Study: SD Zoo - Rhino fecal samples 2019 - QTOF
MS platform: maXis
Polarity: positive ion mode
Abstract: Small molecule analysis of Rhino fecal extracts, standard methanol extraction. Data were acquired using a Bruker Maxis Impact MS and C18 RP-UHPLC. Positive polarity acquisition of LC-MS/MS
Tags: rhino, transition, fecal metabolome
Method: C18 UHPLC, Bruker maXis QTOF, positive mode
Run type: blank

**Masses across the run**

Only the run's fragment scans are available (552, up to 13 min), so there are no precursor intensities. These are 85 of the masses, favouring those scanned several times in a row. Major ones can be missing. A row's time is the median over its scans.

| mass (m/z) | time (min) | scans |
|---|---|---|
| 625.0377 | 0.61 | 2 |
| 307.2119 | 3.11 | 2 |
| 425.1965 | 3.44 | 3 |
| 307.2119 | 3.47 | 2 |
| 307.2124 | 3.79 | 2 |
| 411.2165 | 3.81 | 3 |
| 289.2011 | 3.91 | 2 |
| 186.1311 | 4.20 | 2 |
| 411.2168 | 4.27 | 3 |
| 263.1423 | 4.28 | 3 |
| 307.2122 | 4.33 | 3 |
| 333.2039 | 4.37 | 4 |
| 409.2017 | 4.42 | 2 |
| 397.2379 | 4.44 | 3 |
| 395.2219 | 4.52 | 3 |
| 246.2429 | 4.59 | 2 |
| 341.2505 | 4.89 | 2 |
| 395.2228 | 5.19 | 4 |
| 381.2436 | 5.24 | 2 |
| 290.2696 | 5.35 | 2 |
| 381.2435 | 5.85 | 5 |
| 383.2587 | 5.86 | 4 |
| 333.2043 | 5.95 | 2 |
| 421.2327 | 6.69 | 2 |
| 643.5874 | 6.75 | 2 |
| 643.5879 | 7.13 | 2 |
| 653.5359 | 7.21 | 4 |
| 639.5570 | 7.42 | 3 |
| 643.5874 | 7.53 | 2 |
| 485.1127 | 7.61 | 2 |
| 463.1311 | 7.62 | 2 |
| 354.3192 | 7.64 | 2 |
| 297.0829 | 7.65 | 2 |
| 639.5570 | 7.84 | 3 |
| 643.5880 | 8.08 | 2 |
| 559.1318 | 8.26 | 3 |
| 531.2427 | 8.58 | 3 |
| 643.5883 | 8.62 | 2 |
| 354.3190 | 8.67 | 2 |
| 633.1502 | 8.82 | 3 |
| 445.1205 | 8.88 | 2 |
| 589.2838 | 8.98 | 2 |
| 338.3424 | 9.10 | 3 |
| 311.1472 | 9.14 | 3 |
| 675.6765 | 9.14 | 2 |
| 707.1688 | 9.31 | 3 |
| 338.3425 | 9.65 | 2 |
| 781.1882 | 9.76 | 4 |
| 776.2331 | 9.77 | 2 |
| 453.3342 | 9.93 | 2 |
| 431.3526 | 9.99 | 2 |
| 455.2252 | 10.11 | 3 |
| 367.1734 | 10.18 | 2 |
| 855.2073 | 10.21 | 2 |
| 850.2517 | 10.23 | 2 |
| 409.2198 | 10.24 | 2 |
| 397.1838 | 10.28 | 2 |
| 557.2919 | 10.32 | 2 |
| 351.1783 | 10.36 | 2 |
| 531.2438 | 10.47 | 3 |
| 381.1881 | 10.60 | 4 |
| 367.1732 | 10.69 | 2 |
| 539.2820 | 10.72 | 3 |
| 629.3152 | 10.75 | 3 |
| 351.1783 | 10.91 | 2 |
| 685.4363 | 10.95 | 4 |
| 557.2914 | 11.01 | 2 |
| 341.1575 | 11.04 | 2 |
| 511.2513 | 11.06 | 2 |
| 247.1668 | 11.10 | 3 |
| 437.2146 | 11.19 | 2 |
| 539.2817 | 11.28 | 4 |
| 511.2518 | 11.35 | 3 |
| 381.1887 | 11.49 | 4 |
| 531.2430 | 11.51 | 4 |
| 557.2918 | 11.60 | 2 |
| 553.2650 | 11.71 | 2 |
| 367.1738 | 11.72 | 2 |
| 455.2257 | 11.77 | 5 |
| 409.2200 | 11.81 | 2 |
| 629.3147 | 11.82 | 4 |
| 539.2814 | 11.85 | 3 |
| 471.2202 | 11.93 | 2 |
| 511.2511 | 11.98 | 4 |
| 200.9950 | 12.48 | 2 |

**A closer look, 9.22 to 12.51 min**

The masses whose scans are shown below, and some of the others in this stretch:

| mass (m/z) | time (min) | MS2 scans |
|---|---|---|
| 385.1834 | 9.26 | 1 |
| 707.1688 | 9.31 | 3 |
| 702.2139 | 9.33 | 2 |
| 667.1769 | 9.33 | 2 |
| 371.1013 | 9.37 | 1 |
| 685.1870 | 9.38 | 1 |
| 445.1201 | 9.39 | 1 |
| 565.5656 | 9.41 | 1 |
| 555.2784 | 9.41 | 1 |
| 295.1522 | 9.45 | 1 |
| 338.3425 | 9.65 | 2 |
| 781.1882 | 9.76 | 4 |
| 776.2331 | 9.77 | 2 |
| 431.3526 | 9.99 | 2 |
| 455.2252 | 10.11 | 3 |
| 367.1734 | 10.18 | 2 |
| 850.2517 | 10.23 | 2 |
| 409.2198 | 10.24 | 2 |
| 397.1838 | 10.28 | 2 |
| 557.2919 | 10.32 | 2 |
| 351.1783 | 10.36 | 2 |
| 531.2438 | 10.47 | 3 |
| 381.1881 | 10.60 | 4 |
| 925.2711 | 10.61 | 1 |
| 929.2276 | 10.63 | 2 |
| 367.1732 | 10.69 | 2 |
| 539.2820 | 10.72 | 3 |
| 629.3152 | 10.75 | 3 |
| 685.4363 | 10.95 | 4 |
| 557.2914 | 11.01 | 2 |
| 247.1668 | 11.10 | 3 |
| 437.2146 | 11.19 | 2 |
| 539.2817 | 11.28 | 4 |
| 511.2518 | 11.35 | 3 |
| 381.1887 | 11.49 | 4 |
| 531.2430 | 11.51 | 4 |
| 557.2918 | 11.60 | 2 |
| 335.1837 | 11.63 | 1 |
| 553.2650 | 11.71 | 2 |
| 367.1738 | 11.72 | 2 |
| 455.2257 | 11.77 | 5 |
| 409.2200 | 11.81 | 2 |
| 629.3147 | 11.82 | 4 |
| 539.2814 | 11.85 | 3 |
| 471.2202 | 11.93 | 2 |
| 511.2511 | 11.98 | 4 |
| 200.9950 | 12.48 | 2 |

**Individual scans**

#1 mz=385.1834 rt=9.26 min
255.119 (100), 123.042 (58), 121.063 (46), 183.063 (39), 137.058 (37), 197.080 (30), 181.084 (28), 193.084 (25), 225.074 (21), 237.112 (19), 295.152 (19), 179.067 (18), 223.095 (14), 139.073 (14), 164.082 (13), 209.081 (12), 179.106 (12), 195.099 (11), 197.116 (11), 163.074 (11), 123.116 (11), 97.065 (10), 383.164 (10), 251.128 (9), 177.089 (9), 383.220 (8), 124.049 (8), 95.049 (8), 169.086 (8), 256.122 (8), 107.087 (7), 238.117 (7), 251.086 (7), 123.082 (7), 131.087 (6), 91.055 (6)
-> Tentative composition C17H30NaO8+.
Fragment ions:
- 91.055 = C7H7+
- 95.049 = C6H7O+
- 97.065 = C6H9O+
- 123.082 = C8H11O+
- 123.116 = C9H15+
- 139.073 = C6H12NaO2+
- 169.086 = C9H13O3+
- 179.106 = C11H15O2+
- 197.116 = C9H18NaO3+ (loss of C8H12O5)
- 223.095 = C10H16NaO4+ (loss of C7H14O4)
- 225.074 = C9H14NaO5+ (loss of C8H16O3)
- 251.128 = C14H19O4+

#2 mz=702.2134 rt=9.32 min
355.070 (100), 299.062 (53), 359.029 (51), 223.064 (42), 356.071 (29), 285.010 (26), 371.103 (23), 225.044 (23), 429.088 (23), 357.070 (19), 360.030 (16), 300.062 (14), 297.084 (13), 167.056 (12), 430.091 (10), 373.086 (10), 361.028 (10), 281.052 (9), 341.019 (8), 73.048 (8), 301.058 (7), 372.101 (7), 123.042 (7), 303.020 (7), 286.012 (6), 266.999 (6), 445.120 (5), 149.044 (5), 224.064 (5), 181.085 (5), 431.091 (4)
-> Reads as siloxane background ion.

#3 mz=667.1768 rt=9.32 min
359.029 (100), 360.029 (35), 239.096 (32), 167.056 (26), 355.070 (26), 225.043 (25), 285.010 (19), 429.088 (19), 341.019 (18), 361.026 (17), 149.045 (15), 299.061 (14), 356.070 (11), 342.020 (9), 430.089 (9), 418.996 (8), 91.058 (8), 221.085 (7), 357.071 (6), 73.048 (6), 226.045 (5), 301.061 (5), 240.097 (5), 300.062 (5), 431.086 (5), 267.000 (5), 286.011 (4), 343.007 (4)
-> Reads as siloxane background ion.

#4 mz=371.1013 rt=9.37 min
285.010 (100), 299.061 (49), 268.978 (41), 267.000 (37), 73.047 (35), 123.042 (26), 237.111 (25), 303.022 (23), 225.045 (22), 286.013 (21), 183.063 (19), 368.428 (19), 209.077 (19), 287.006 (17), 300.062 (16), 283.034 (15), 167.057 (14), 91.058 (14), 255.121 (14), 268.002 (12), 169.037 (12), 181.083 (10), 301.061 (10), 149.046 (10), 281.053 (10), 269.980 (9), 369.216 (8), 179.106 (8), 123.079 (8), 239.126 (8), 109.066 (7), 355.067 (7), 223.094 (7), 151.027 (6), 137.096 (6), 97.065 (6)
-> Reads as siloxane background ion.

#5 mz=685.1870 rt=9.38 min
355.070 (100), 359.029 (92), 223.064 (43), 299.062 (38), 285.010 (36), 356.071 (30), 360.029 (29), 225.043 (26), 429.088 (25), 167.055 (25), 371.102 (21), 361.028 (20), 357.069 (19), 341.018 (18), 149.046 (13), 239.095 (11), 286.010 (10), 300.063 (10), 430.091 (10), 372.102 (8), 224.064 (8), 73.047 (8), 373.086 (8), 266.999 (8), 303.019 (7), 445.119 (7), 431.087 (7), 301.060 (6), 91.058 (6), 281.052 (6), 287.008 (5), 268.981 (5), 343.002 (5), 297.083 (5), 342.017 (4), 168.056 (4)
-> Reads as siloxane background ion.

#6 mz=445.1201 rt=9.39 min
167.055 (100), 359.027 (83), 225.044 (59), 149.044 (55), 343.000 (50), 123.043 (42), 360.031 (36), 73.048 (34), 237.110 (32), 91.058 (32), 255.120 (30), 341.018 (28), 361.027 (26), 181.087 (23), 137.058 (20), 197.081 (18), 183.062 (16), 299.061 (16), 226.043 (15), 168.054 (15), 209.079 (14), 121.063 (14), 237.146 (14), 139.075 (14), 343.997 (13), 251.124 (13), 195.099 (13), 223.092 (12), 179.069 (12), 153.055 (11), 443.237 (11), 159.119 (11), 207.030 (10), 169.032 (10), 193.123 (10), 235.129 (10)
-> Reads as siloxane background ion.

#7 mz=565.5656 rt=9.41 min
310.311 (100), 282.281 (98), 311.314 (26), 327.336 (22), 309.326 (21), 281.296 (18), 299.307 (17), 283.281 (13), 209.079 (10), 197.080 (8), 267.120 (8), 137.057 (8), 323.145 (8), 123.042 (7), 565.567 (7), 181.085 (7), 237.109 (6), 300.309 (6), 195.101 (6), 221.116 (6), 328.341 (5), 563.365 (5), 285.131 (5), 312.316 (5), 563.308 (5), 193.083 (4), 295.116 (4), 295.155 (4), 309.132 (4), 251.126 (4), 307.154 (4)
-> Ion C36H73N2O2+, likely [M+H]+ of C36H72N2O2; structure open. A better scan would help confirm this.
Structure candidates for C36H72N2O2 [M+H]+, most likely first:
- N-[2-(hexadecanoylamino)ethyl]octadecanamide, CCCCCCCCCCCCCCCCCC(=O)NCCNC(=O)CCCCCCCCCCCCCCC: 16%
- N-[4-(hexadecanoylamino)butyl]hexadecanamide, CCCCCCCCCCCCCCCC(=O)NCCCCNC(=O)CCCCCCCCCCCCCCC: 7%
- none of these: 77%
Fragment ions:
- 281.296 = C18H37N2+
- 282.281 = C18H36NO+
- 299.307 = C18H39N2O+
- 309.326 = C20H41N2+
- 310.311 = C20H40NO+
- 327.336 = C20H43N2O+
- 565.567 = C36H73N2O2+ precursor

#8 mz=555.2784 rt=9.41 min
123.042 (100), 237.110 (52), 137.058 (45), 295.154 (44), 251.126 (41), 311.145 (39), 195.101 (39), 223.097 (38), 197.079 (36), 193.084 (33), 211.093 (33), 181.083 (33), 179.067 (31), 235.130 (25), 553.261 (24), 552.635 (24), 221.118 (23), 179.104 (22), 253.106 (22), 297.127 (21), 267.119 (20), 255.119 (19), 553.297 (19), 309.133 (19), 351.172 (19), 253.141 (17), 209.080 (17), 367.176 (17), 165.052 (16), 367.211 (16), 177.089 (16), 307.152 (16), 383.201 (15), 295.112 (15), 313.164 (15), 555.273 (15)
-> Ranked ion formulas (unconfirmed): C26H44NaO11+ 0.13. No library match.

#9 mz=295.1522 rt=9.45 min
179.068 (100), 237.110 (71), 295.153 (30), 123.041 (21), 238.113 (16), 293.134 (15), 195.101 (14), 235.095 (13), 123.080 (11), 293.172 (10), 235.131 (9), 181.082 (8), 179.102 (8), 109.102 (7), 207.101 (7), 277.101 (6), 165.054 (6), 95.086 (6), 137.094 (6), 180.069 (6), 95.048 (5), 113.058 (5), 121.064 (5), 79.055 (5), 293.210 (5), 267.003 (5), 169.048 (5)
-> Tentative composition C14H24NaO5+.
Structure candidates for C14H24O5 [M+Na]+, most likely first:
- 1,2-bis[(4S)-2,2-dimethyl-1,3-dioxolan-4-yl]but-3-en-2-ol, C=CC(O)(CC1COC(C)(C)O1)C1COC(C)(C)O1: 16%
- none of these: 84%
Fragment ions:
- 79.055 = C6H7+
- 95.048 = C6H7O+
- 95.086 = C7H11+
- 109.102 = C8H13+ (loss of C6H11NaO5)
- 123.080 = C8H11O+ (loss of C6H13NaO4)
- 137.094 = C7H14NaO+ (loss of C7H10O4)
- 169.048 = C6H10NaO4+ (loss of C8H14O)
- 207.101 = C12H15O3+
- 235.095 = C11H16NaO4+ (loss of C3H8O)

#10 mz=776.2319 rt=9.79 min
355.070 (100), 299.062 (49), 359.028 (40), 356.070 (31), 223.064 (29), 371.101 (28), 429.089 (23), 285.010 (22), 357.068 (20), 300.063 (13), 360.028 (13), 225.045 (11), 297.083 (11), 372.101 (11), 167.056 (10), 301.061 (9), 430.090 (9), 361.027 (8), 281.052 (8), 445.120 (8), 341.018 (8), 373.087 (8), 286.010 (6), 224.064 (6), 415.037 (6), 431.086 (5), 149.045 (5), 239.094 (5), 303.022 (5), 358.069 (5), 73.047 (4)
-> Reads as siloxane background ion.

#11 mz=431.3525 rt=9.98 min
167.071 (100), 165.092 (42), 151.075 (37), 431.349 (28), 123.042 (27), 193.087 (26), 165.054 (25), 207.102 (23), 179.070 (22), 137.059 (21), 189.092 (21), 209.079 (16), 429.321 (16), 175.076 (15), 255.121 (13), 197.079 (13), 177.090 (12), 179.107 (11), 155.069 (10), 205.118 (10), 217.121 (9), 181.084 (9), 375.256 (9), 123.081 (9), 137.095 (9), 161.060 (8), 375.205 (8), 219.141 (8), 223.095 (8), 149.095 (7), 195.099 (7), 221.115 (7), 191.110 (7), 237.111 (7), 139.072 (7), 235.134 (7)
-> Tentative composition C28H47O3+.
Fragment ions:
- 123.081 = C8H11O+
- 137.095 = C9H13O+
- 149.095 = C10H13O+
- 151.075 = C9H11O2+
- 161.060 = C10H9O2+
- 165.092 = C10H13O2+
- 167.071 = C9H11O3+
- 175.076 = C11H11O2+
- 179.107 = C11H15O2+
- 189.092 = C12H13O2+
- 207.102 = C12H15O3+
- 217.121 = C14H17O2+
- 431.349 = C28H47O3+ precursor

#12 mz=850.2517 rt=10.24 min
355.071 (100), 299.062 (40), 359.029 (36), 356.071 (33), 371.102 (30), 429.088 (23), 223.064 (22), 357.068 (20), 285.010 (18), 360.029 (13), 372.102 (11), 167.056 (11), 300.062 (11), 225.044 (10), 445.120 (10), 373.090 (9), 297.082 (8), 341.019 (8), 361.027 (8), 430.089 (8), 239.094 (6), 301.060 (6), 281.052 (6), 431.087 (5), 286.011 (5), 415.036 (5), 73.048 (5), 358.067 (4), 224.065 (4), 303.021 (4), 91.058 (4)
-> Reads as siloxane background ion.

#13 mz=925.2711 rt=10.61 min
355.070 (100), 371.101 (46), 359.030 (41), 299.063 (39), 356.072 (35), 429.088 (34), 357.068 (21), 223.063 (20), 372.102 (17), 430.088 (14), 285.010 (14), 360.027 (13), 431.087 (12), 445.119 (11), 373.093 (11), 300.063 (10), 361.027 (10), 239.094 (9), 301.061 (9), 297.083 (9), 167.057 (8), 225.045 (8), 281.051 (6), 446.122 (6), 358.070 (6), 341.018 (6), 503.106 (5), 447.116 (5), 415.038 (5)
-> Reads as siloxane background ion.

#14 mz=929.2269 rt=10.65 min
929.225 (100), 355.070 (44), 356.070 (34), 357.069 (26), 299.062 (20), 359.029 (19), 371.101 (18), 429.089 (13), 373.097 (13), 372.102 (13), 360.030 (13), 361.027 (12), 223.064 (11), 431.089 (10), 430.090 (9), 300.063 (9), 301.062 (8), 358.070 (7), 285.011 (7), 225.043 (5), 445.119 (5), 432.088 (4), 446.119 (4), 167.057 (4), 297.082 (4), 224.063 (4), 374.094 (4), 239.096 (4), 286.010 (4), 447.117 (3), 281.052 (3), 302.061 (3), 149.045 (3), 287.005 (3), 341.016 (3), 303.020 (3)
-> Reads as siloxane background ion.

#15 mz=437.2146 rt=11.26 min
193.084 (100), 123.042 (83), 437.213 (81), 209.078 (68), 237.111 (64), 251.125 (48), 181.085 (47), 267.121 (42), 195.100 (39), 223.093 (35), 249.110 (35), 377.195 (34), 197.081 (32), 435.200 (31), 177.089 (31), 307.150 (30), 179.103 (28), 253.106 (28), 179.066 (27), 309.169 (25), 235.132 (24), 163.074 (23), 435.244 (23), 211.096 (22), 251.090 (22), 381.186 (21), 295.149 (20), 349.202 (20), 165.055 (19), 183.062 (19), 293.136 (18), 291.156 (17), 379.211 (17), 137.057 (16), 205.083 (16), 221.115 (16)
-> Losses from the precursor: C2H4O2 to 377.195, C6H10O4 to 291.156. Ranked ion formulas (unconfirmed): C21H34NaO8+ 0.11. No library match.

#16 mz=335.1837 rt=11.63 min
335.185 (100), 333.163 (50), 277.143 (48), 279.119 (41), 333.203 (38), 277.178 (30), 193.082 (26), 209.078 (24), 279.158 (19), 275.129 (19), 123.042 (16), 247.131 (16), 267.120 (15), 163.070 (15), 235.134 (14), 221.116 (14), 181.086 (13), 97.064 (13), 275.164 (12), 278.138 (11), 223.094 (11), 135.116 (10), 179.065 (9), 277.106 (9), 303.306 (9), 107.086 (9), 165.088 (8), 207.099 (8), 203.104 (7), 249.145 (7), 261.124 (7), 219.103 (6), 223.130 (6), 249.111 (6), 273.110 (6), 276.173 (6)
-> Losses from the precursor: C4H8 to 279.119, C2H4O2 to 275.164. Small ions: 107.086 C8H11+. No confident formula. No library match.

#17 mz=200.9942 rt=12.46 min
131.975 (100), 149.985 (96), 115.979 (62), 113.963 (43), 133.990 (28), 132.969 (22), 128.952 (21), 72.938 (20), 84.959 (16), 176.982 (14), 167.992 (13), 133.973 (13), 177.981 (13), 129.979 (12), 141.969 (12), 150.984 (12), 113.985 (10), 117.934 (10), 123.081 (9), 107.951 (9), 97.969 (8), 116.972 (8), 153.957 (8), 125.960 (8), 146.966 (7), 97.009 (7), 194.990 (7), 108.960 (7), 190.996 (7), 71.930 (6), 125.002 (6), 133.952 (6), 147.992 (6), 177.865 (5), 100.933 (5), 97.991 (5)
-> Reads as inorganic or metal-containing ion.

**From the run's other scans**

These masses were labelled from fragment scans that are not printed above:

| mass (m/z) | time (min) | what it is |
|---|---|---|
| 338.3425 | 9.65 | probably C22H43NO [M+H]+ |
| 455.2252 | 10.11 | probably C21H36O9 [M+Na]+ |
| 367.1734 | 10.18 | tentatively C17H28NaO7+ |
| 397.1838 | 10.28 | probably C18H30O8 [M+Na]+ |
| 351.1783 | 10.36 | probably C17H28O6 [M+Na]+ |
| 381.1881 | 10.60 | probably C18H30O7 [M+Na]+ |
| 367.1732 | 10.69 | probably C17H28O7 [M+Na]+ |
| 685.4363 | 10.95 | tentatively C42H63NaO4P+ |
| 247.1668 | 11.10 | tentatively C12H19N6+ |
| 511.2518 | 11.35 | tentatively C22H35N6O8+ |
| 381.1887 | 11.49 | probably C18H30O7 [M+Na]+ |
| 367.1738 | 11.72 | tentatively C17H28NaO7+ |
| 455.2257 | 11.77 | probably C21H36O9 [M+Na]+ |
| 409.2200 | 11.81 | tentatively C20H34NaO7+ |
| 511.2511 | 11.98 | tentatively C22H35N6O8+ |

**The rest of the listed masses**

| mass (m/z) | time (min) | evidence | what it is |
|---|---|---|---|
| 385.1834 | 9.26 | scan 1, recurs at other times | tentatively C17H30NaO8+ (perhaps background, or a peak's tail) |
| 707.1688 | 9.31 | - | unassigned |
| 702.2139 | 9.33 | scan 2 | probably a siloxane background ion |
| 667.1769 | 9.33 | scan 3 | probably a siloxane background ion |
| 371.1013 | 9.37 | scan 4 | probably a siloxane background ion |
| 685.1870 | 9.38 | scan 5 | probably a siloxane background ion |
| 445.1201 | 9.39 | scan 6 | probably a siloxane background ion |
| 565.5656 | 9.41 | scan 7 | probably C36H72N2O2 [M+H]+ |
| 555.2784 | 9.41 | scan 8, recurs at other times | unassigned (perhaps background, or a peak's tail) |
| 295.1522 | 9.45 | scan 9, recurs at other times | tentatively C14H24NaO5+ (perhaps background, or a peak's tail) |
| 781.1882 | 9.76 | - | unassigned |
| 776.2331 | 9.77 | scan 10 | probably a siloxane background ion |
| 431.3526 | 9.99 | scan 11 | tentatively C28H47O3+ |
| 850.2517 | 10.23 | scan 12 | probably a siloxane background ion |
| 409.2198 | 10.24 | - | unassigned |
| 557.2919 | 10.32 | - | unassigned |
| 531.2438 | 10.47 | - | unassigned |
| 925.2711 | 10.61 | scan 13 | probably a siloxane background ion |
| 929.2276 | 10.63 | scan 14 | probably a siloxane background ion |
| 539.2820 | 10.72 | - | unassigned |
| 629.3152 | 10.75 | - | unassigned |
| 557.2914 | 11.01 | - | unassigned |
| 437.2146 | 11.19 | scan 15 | unassigned |
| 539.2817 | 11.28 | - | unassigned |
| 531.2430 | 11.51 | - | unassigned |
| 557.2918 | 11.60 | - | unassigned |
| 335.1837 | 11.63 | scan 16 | unassigned |
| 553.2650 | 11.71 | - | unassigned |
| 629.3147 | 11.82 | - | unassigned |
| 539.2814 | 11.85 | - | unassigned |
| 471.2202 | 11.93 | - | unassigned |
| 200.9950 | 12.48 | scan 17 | probably an inorganic or metal-containing ion |